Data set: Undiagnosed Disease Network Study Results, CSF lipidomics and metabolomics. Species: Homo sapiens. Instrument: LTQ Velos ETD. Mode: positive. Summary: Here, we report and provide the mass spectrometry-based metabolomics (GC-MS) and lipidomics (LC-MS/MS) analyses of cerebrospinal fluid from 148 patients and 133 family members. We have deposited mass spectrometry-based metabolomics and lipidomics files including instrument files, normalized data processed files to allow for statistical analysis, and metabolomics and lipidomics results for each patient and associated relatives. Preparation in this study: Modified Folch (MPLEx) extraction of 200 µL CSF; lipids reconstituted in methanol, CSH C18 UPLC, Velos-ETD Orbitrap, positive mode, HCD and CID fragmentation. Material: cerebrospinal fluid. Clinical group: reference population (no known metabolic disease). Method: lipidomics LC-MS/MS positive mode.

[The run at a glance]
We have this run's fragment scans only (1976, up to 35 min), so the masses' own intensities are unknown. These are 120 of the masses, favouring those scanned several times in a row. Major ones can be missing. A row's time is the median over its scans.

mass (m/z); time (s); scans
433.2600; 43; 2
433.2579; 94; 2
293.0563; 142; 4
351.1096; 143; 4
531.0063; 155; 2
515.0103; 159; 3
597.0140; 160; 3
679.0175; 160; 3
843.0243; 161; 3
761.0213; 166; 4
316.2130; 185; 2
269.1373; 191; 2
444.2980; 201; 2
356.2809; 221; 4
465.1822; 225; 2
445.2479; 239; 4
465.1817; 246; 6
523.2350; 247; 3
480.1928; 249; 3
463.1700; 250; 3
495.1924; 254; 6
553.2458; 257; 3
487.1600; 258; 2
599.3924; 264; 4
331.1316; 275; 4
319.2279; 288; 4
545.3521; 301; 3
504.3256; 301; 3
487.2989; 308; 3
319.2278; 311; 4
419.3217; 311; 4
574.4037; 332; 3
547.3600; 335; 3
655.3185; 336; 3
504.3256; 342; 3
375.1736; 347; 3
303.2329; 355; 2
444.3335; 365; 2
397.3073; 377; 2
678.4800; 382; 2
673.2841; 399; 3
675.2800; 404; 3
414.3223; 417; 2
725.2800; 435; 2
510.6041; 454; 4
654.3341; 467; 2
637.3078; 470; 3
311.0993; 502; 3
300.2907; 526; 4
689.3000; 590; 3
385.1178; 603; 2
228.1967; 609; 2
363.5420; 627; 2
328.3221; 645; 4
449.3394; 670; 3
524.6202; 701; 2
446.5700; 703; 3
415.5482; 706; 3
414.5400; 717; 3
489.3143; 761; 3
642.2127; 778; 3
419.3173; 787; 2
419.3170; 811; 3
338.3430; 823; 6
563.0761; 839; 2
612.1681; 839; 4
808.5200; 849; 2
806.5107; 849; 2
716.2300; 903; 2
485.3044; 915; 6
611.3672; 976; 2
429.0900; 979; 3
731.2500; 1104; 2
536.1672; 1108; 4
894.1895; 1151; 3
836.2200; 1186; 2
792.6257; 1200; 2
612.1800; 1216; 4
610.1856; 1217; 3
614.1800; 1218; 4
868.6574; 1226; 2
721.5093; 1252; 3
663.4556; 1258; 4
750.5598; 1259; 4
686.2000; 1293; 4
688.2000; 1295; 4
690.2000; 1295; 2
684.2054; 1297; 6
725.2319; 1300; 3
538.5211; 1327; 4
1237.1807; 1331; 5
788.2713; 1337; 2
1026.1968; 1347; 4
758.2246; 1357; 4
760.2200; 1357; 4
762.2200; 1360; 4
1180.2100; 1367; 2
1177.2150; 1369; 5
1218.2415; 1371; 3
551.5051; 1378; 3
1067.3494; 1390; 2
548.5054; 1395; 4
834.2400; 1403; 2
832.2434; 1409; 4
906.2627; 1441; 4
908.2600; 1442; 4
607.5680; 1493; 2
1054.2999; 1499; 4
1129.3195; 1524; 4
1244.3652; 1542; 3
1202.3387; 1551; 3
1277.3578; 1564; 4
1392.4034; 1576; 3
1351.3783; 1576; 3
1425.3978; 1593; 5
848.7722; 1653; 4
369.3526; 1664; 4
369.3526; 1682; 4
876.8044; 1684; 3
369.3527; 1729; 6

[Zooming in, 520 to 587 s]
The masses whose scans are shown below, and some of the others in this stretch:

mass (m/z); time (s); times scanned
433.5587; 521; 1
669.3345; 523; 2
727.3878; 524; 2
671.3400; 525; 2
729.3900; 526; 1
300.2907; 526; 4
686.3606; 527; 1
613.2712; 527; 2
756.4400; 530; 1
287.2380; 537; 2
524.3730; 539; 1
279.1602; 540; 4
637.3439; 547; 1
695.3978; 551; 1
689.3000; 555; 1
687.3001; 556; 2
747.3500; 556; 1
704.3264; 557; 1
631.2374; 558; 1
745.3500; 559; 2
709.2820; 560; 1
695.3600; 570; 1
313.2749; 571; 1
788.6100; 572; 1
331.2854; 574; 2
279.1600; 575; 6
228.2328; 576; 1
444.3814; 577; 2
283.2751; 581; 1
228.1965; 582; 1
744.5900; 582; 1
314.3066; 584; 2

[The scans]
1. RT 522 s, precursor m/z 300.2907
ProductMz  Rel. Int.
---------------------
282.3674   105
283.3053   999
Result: Composition C18H38NO2+; not identified further. This scan alone may not settle the call. Much of the strong signal is not assigned to this ion.

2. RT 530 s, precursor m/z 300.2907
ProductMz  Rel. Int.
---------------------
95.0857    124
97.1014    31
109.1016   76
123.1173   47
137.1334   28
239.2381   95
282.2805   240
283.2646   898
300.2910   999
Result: [M+H]+ of C18H37NO2; probably Palmitoylethanolamide, CCCCCCCCCCCCCCCC(=O)NCCO or a near isomer. (p = 0.75).
Peaks:
300.2910 precursor
283.2646 C18H35O2+
282.2805 C18H36NO+
239.2381 C16H31O+
123.1173 C9H15+
109.1016 C8H13+
95.0857 C7H11+

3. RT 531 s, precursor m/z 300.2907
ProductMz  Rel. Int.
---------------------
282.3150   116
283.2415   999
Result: Composition C18H38NO2+; not identified further. This scan alone may not settle the call. Much of the strong signal is not assigned to this ion.

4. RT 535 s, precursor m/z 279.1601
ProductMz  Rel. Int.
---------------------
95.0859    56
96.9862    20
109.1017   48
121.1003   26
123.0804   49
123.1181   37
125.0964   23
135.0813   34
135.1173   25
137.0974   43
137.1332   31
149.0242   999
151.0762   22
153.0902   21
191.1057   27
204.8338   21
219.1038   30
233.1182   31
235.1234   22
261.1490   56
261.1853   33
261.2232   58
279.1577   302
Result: C16H23O4+; most likely C16H22O4 as [M+H]+. No structure assigned. (p = 0.95).
Peaks:
279.1577 precursor
261.1490 C16H21O3+
149.0242 C8H5O3+
123.0804 C8H11O+
109.1017 C8H13+
95.0859 C7H11+

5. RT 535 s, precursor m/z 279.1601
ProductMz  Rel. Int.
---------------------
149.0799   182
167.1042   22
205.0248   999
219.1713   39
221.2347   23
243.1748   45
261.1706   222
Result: Composition C16H23O4+; not identified further. This scan alone may not settle the call. Much of the strong signal is not assigned to this ion.

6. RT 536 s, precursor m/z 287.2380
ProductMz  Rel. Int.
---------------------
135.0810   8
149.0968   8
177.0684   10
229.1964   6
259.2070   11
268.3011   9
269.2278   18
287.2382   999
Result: C20H31O+; most likely C20H30O as [M+H]+. No structure assigned. (p = 0.73).
Peaks:
287.2382 precursor
269.2278 C20H29+
259.2070 C18H27O+
149.0968 C10H13O+
135.0810 C9H11O+

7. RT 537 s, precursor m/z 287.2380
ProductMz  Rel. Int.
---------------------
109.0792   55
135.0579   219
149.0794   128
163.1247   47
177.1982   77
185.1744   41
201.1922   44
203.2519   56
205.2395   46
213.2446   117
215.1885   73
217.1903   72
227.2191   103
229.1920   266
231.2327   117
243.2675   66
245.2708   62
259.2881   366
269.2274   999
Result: Composition C20H31O+; not identified further.

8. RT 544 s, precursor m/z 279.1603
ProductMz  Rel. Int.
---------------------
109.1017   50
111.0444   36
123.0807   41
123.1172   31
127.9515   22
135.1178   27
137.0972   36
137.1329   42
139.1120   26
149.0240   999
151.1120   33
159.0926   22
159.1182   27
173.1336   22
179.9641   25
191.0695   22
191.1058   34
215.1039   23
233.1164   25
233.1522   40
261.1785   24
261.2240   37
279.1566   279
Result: C16H23O4+; most likely C16H22O4 as [M+H]+. No structure assigned. (p = 0.95). Class: Benzene and substituted derivatives.
Peaks:
279.1566 precursor
149.0240 C8H5O3+
137.1329 C10H17+
123.0807 C8H11O+
109.1017 C8H13+

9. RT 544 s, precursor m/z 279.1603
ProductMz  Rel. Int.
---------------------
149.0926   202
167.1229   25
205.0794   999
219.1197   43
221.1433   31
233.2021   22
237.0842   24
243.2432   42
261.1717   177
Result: Composition C16H23O4+; not identified further. This scan alone may not settle the call. Much of the strong signal is not assigned to this ion.

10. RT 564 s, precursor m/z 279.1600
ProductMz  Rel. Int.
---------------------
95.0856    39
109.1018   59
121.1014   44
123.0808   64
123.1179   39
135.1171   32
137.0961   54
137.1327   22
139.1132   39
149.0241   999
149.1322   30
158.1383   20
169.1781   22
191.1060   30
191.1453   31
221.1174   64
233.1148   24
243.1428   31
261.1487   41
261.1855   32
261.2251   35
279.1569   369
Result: C16H23O4+; most likely C16H22O4 as [M+H]+. No structure assigned. (p = 0.95).
Peaks:
279.1569 precursor
261.1487 C16H21O3+
221.1174 C13H17O3+
149.0241 C8H5O3+
137.0961 C9H13O+
123.0808 C8H11O+
121.1014 C9H13+
109.1018 C8H13+

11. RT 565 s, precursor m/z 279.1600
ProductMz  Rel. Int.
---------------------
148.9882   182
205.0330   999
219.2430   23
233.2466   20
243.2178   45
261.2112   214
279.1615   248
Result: Composition C16H23O4+; not identified further. This scan alone may not settle the call. Much of the strong signal is not assigned to this ion.

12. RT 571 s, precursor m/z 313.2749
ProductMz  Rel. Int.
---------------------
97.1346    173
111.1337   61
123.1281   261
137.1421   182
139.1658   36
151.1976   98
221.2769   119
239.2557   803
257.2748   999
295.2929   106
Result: Best ion formula, uncertain: C19H37O3+. This scan alone may not settle the call.

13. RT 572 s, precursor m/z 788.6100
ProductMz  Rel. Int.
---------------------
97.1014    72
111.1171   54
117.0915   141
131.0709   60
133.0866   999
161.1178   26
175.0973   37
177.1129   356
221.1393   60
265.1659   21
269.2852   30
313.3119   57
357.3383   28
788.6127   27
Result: [M+NH4]+ of C40H82O13; a weak lead is CCCCCCCCCCCCCCCCOCCOCCOCCOCCOCCOCCOCCOCCOCCOCCOCCOCCO or something close to it. (p = 0.58).
Peaks:
788.6127 precursor
221.1393 C10H21O5+
177.1129 C8H17O4+
133.0866 C6H13O3+
131.0709 C6H11O3+
117.0915 C6H13O2+
111.1171 C8H15+
97.1014 C7H13+

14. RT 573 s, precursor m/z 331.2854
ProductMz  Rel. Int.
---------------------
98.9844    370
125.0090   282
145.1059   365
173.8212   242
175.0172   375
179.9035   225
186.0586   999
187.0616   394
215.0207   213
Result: Best ion formula, uncertain: C19H39O4+. This scan alone may not settle the call.

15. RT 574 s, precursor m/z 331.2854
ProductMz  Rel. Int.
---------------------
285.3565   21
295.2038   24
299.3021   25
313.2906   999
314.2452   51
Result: Best ion formula, uncertain: C19H39O4+. This ion alone may not settle the call. Much of the strong signal is not assigned to this ion.

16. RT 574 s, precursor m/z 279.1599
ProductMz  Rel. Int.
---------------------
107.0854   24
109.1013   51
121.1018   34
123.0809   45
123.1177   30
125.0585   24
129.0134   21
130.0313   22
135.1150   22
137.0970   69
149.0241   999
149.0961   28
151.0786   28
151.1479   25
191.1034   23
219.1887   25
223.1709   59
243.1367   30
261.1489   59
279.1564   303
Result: C16H23O4+; most likely C16H22O4 as [M+H]+. No structure assigned. (p = 0.95). Class: Benzene and substituted derivatives.
Peaks:
279.1564 precursor
261.1489 C16H21O3+
149.0241 C8H5O3+
137.0970 C9H13O+
123.0809 C8H11O+
109.1013 C8H13+

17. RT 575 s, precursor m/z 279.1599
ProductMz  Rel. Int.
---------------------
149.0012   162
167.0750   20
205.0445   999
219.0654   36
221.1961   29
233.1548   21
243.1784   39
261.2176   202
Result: Composition C16H23O4+; not identified further. This scan alone may not settle the call. Much of the strong signal is not assigned to this ion.

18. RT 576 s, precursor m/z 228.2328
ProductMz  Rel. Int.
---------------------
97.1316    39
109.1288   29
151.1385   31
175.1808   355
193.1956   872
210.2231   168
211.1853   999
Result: Best ion formula, uncertain: C14H30NO+. This scan alone may not settle the call.

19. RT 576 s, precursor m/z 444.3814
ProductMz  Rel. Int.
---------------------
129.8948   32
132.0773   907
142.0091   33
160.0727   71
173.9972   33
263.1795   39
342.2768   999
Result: Candidate ion formulas, none certain: C24H50N3O4+ 0.55. If right, neutral C24H49N3O4, [M+H]+. If C24H50N3O4+: assigned product ions: 160.0727 C5H10N3O3+, 132.0773 C4H10N3O2+.

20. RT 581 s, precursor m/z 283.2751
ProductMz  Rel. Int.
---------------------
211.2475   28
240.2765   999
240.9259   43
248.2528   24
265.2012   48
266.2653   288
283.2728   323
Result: Best ion formula, uncertain: C17H35N2O+. This scan alone may not settle the call. Much of the strong signal is not assigned to this ion.

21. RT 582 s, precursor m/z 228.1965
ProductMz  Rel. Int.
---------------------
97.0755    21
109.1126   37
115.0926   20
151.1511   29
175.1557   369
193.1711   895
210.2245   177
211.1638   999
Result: Composition C13H26NO2+; not identified further. This scan alone may not settle the call. Much of the strong signal is not assigned to this ion.

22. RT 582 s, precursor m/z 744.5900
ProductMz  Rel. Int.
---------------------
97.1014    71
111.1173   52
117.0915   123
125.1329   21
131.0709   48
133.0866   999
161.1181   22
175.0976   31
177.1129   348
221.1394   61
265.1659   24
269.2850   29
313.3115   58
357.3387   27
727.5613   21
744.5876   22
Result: [M+NH4]+ of C38H78O12; a weak lead is CCCCCCCCCCCCCCCCOCCOCCOCCOCCOCCOCCOCCOCCOCCOCCOCCO or something close to it. (p = 0.65).
Peaks:
744.5876 precursor
313.3115 C20H41O2+
221.1394 C10H21O5+
177.1129 C8H17O4+
133.0866 C6H13O3+
131.0709 C6H11O3+
117.0915 C6H13O2+
111.1173 C8H15+
97.1014 C7H13+

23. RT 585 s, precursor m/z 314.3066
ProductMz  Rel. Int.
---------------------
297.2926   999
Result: Composition C19H40NO2+; not identified further. Much of the strong signal is not assigned to this ion.

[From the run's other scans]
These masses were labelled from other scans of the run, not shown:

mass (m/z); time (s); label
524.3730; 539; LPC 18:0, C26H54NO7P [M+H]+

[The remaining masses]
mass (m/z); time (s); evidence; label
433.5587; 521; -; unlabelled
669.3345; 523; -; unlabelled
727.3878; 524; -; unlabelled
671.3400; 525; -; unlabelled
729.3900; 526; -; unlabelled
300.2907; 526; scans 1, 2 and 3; likely Palmitoylethanolamide or an isomer, C18H37NO2 [M+H]+
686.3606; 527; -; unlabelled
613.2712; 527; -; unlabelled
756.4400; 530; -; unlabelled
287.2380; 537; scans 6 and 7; probably C20H30O [M+H]+
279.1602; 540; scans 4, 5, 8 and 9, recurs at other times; probably C16H22O4 [M+H]+ (perhaps background, or a peak's tail)
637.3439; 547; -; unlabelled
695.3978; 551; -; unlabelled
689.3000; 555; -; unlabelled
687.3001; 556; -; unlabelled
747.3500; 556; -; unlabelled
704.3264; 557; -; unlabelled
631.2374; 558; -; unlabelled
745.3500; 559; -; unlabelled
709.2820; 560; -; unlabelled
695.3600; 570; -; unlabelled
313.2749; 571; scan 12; tentatively C19H37O3+
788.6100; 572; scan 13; tentatively CCCCCCCCCCCCCCCCOCCOCCOCCOCCOCCOCCOCCOCCOCCOCCOCCOCCO or an isomer, C40H82O13 [M+NH4]+, usually a lab contaminant
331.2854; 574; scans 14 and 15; tentatively C19H39O4+
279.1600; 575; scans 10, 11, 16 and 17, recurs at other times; probably C16H22O4 [M+H]+ (perhaps background, or a peak's tail)
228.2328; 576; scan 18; tentatively C14H30NO+
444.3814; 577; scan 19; unlabelled
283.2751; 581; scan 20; tentatively C17H35N2O+ (the spectrum may be mixed)
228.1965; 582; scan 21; probably C13H26NO2+ (the spectrum may be mixed)
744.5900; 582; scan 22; tentatively CCCCCCCCCCCCCCCCOCCOCCOCCOCCOCCOCCOCCOCCOCCOCCOCCO or an isomer, C38H78O12 [M+NH4]+, usually a lab contaminant
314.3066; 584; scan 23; probably C19H40NO2+ (the spectrum may be mixed)